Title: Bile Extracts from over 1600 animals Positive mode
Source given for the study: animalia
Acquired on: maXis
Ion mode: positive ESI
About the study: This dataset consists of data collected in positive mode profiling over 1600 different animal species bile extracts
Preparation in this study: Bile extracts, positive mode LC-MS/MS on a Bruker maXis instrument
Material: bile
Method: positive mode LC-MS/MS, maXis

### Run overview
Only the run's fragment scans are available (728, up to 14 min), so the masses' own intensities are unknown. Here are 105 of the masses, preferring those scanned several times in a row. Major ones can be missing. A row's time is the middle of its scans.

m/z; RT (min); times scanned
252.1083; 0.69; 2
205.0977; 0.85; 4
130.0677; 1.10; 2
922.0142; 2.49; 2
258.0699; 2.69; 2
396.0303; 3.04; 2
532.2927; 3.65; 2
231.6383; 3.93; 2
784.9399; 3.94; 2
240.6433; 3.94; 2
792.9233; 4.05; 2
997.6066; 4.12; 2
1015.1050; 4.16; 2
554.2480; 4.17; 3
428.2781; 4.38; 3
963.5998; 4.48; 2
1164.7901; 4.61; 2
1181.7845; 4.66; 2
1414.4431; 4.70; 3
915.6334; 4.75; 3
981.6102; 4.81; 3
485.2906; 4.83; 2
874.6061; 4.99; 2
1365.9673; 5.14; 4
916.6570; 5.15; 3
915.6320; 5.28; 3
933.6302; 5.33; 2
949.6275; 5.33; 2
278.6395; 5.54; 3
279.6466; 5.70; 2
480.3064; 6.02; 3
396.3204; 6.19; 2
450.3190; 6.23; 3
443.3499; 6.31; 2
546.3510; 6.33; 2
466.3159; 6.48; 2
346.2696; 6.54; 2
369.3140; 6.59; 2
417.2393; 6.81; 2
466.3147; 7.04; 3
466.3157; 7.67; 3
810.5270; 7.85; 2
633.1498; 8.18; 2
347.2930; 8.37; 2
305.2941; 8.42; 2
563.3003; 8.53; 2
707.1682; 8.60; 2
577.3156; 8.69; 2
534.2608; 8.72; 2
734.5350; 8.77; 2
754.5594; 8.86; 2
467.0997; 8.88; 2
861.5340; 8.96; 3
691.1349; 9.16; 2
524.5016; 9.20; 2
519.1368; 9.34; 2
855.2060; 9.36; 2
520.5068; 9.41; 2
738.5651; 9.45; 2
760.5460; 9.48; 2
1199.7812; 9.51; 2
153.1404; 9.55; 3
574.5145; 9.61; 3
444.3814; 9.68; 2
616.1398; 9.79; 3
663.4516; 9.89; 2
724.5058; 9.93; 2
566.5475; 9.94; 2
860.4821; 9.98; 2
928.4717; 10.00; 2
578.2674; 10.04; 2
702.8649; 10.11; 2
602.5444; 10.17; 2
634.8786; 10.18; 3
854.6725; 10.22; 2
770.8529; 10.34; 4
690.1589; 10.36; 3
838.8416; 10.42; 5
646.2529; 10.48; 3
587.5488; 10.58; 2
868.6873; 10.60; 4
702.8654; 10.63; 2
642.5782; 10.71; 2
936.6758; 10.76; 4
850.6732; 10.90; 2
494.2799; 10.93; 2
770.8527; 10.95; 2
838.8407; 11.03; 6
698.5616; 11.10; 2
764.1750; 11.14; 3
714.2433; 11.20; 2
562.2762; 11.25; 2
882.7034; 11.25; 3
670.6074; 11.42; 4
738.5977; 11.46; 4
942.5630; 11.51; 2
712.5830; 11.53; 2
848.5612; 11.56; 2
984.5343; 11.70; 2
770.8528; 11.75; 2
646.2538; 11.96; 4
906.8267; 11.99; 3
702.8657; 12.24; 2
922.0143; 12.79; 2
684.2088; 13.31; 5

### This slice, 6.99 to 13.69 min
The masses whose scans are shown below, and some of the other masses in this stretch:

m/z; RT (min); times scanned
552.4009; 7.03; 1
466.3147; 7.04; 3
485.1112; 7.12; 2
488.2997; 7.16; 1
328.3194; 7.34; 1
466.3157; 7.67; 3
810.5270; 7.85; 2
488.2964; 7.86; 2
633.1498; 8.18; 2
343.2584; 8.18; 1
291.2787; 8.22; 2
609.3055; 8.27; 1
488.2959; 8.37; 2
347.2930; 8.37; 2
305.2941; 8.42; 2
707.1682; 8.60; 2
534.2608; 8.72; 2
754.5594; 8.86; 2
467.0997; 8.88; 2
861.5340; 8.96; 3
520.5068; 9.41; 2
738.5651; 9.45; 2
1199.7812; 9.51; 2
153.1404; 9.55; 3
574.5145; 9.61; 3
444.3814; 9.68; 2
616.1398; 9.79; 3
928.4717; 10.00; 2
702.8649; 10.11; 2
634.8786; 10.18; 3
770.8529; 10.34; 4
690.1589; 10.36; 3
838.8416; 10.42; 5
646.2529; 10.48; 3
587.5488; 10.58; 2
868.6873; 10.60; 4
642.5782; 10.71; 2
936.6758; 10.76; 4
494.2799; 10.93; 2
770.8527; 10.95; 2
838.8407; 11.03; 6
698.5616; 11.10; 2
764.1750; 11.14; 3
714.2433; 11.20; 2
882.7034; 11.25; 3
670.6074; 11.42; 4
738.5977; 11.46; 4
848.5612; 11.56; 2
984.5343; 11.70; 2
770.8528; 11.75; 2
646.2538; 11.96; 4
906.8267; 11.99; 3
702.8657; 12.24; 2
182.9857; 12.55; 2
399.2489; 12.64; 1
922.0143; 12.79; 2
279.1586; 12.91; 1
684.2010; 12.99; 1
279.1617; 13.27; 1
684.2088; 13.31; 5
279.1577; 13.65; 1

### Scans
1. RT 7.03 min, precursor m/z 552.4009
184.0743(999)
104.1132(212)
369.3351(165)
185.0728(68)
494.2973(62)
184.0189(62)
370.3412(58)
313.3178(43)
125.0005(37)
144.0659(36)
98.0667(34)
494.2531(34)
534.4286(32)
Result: Ion C28H59NO7P+, likely [M+H]+ of C28H58NO7P; structure open. (p = 0.98). Class: Glycerophospholipids.
Fragment ions:
  369.3351 C23H45O3+

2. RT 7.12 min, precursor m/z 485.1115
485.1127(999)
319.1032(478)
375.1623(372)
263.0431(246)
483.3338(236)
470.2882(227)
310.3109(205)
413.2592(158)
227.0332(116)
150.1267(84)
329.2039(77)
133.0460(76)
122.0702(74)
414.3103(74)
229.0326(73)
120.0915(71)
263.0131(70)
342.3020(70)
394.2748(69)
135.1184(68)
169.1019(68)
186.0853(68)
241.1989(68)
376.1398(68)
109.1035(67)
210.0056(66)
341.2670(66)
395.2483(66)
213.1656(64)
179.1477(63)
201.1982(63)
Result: Ion formula probably C23H21F3N2NaO3S+. Another ion of the same compound would help confirm this.

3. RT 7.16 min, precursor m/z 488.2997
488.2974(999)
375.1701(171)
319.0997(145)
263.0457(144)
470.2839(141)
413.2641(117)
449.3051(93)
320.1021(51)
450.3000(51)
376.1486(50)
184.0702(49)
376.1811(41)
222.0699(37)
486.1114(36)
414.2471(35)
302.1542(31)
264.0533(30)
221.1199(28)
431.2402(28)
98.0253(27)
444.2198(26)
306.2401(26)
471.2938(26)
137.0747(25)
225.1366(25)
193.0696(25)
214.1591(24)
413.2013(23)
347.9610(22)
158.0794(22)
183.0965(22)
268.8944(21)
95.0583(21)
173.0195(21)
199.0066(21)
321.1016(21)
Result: Ion formula probably C29H44O4P+. The selected precursor is its M+1 isotope peak.

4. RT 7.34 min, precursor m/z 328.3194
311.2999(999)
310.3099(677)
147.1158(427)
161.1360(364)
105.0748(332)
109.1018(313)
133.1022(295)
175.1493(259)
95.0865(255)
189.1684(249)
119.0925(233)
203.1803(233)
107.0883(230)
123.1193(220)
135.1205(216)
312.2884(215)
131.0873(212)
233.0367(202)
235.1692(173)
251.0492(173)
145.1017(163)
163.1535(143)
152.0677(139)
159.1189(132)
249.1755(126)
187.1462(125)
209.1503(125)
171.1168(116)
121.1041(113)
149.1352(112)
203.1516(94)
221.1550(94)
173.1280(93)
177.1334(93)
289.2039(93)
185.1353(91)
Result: Ion formula probably C20H42NO2+. Much of the strong signal is not assigned to this ion.

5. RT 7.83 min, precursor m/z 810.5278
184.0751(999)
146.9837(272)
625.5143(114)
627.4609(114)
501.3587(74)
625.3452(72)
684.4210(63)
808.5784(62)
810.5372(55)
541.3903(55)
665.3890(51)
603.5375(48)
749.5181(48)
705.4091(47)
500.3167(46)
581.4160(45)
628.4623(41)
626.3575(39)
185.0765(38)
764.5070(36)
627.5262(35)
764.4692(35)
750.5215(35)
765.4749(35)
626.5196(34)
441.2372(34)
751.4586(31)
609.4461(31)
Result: Ion C44H77NO10P+, likely [M+H]+ of C44H76NO10P; structure open. (p = 0.85). Class: Glycerophospholipids.
Fragment ions:
  146.9837 C4H4O4P+
  184.0751 C12H10NO+
  500.3167 C26H47NO6P+
  603.5375 C39H71O4+
  625.3452 C33H54O9P+
  684.4210 C36H63NO9P+
  810.5372 C44H77NO10P+ (precursor)

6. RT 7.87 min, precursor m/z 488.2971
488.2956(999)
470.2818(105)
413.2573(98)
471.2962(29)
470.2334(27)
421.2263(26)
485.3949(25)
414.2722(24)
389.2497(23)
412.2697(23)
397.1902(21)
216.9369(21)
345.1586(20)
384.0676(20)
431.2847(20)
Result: Ion formula probably C26H43NNaO6+. This scan alone may not settle the call.

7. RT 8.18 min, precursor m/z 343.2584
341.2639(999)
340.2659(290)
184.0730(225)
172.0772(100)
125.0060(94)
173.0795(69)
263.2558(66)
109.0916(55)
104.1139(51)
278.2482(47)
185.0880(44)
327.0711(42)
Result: Ion formula probably C21H36NaO2+. Another ion of the same compound would help confirm this. Much of the strong signal is not assigned to this ion.

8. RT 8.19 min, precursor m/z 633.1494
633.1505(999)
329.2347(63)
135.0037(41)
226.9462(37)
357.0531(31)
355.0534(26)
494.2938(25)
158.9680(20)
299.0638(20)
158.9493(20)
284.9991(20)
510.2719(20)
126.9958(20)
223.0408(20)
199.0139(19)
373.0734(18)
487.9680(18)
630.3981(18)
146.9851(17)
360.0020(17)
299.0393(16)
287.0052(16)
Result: Likely siloxane background ion. This scan alone may not settle the call. (p = 0.93)

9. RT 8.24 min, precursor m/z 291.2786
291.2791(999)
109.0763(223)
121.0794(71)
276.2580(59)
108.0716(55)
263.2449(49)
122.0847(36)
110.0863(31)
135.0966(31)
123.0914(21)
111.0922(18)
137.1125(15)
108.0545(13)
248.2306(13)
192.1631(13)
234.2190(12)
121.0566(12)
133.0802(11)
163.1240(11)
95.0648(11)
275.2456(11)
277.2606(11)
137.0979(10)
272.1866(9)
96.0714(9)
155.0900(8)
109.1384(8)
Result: Ion formula probably C19H35N2+. This scan alone may not settle the call. (p = 0.71).
Fragment ions:
  109.0763 C6H9N2+
  111.0922 C6H11N2+
  123.0914 C7H11N2+
  163.1240 C10H15N2+
  291.2791 C19H35N2+ (precursor)

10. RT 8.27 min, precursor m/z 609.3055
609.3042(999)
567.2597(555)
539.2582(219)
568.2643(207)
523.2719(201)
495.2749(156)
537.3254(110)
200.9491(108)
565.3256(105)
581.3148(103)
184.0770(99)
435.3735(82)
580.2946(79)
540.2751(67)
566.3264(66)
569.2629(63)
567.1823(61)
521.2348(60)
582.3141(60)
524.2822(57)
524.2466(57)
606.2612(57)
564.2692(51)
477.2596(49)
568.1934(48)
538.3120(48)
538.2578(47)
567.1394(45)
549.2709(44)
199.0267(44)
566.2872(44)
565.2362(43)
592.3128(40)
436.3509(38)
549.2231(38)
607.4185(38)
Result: Precursor loses CO to 581.3148, C3H6 to 567.2597. Formula: undetermined. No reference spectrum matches.

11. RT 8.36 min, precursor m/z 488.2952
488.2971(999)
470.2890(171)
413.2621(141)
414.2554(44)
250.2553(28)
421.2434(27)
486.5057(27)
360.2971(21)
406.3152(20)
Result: Composition C26H43NNaO6+; not identified further. This scan alone may not settle the call.

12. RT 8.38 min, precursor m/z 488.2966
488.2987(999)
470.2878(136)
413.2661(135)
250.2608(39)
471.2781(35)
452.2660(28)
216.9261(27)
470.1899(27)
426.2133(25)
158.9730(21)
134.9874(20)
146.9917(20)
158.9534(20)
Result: Composition C26H43NNaO6+; not identified further. (p = 0.95). Class: Steroids and steroid derivatives.
Fragment ions:
  146.9917 C4H3O6+
  413.2661 C24H38NaO4+
  470.2878 C26H41NNaO5+
  488.2987 C26H43NNaO6+ (precursor)

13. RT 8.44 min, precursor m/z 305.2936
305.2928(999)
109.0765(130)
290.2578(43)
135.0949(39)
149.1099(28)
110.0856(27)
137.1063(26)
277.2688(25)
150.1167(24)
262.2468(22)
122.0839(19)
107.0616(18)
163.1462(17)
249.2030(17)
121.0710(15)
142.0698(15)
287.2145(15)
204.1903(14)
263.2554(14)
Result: Ion formula probably C20H37N2+. This scan alone may not settle the call.

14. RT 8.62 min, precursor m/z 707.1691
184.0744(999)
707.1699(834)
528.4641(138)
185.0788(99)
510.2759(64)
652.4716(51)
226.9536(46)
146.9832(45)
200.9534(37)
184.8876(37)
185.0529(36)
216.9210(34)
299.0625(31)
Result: Likely siloxane background ion. This scan alone may not settle the call. (p = 0.93)

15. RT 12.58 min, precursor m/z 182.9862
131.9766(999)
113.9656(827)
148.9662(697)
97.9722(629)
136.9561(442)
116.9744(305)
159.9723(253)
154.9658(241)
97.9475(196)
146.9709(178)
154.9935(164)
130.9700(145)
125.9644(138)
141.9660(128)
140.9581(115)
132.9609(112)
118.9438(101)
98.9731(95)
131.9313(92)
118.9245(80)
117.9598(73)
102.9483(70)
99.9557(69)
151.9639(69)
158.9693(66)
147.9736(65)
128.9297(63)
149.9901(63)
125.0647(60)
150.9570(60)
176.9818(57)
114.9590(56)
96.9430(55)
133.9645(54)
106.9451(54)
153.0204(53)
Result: Likely inorganic or metal-containing ion. This scan alone may not settle the call. (p = 0.78)

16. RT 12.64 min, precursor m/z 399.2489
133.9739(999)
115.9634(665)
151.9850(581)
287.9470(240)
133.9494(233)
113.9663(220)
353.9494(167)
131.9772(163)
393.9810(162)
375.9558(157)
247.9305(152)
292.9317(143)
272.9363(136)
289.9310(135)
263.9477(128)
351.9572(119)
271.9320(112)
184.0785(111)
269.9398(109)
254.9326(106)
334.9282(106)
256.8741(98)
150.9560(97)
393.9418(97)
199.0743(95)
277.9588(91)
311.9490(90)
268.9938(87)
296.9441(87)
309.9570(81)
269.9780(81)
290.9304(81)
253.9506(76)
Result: Composition C18H40O7P+; not identified further. This scan alone may not settle the call. Much of the strong signal is not assigned to this ion.

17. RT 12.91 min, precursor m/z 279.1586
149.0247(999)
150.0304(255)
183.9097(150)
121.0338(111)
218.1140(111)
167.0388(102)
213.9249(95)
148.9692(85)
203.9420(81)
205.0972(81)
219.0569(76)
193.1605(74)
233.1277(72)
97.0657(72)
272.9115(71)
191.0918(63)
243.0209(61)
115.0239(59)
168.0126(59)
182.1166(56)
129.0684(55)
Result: Ion C16H23O4+, likely [M+H]+ of C16H22O4; structure open.

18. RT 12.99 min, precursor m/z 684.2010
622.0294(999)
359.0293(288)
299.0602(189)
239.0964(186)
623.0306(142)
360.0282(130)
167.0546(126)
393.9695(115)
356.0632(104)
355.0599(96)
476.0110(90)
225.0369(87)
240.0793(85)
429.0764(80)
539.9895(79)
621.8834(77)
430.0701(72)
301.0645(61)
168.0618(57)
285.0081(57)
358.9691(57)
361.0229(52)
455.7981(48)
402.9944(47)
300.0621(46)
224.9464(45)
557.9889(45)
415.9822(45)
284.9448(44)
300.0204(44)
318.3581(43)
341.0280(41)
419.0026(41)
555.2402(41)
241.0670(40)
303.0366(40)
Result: Likely siloxane background ion. This scan alone may not settle the call. (p = 0.93)

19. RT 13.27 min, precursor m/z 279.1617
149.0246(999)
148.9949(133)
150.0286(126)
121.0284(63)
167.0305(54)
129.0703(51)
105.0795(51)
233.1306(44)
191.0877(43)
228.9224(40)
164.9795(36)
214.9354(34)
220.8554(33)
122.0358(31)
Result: By mass alone: 129.0703 C10H9+. Ranked ion formulas (unconfirmed): C13H27O4S+, score 0.15. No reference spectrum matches.

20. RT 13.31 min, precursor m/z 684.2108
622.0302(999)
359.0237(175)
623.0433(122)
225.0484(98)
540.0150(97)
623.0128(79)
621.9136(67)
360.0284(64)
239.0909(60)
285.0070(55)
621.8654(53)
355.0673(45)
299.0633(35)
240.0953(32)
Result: Likely siloxane background ion. This scan alone may not settle the call. (p = 0.82)

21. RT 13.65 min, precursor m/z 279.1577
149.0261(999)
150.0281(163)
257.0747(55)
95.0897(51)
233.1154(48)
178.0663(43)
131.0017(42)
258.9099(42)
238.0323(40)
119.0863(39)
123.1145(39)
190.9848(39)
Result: Ion C16H23O4+, likely [M+H]+ of C16H22O4; structure open. Much of the strong signal is not assigned to this ion.

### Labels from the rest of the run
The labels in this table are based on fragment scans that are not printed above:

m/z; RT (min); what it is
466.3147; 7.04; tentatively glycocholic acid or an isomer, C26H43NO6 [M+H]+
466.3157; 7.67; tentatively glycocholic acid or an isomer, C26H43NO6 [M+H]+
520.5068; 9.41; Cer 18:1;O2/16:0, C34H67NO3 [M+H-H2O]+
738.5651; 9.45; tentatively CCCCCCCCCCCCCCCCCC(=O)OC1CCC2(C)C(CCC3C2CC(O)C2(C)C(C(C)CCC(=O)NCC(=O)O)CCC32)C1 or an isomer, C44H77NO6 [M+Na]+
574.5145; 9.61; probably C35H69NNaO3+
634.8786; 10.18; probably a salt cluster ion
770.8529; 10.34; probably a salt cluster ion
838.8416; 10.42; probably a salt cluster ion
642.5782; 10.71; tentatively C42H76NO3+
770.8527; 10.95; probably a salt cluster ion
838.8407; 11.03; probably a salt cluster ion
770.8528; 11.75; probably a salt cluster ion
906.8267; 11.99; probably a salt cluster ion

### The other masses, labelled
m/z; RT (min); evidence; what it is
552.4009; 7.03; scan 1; probably C28H58NO7P [M+H]+
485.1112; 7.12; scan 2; tentatively C23H21F3N2NaO3S+
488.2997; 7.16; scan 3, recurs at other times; perhaps an isotope peak of C29H44O4P+ (perhaps background, or a peak's tail)
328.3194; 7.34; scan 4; tentatively C20H42NO2+ (the spectrum may be mixed)
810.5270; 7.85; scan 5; probably C44H76NO10P [M+H]+
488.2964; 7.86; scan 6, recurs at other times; tentatively C26H43NNaO6+ (perhaps background, or a peak's tail)
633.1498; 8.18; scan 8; probably a siloxane background ion
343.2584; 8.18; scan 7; tentatively C21H36NaO2+ (the spectrum may be mixed)
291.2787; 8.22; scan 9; tentatively C19H35N2+
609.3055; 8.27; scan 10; unknown
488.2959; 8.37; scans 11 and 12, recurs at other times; probably C26H43NNaO6+ (perhaps background, or a peak's tail)
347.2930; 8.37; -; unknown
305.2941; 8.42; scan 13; tentatively C20H37N2+
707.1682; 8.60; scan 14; probably a siloxane background ion
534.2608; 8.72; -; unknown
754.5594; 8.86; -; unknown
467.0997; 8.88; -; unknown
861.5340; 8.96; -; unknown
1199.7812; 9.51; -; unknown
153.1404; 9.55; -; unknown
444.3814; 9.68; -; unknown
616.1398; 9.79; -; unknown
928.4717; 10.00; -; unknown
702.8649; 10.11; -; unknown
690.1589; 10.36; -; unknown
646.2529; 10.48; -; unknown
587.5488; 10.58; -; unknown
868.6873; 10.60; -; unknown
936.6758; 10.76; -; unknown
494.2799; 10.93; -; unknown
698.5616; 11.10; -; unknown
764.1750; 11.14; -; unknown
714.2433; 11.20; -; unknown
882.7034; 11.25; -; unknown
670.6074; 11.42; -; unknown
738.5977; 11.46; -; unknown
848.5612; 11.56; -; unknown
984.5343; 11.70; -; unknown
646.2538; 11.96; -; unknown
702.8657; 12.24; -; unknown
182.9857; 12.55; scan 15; probably an inorganic or metal-containing ion
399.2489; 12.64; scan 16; probably C18H40O7P+ (the spectrum may be mixed)
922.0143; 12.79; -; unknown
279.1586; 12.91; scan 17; probably C16H22O4 [M+H]+
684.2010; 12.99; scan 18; probably a siloxane background ion
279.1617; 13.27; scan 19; unknown
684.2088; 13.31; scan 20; probably a siloxane background ion
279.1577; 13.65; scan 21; probably C16H22O4 [M+H]+ (the spectrum may be mixed)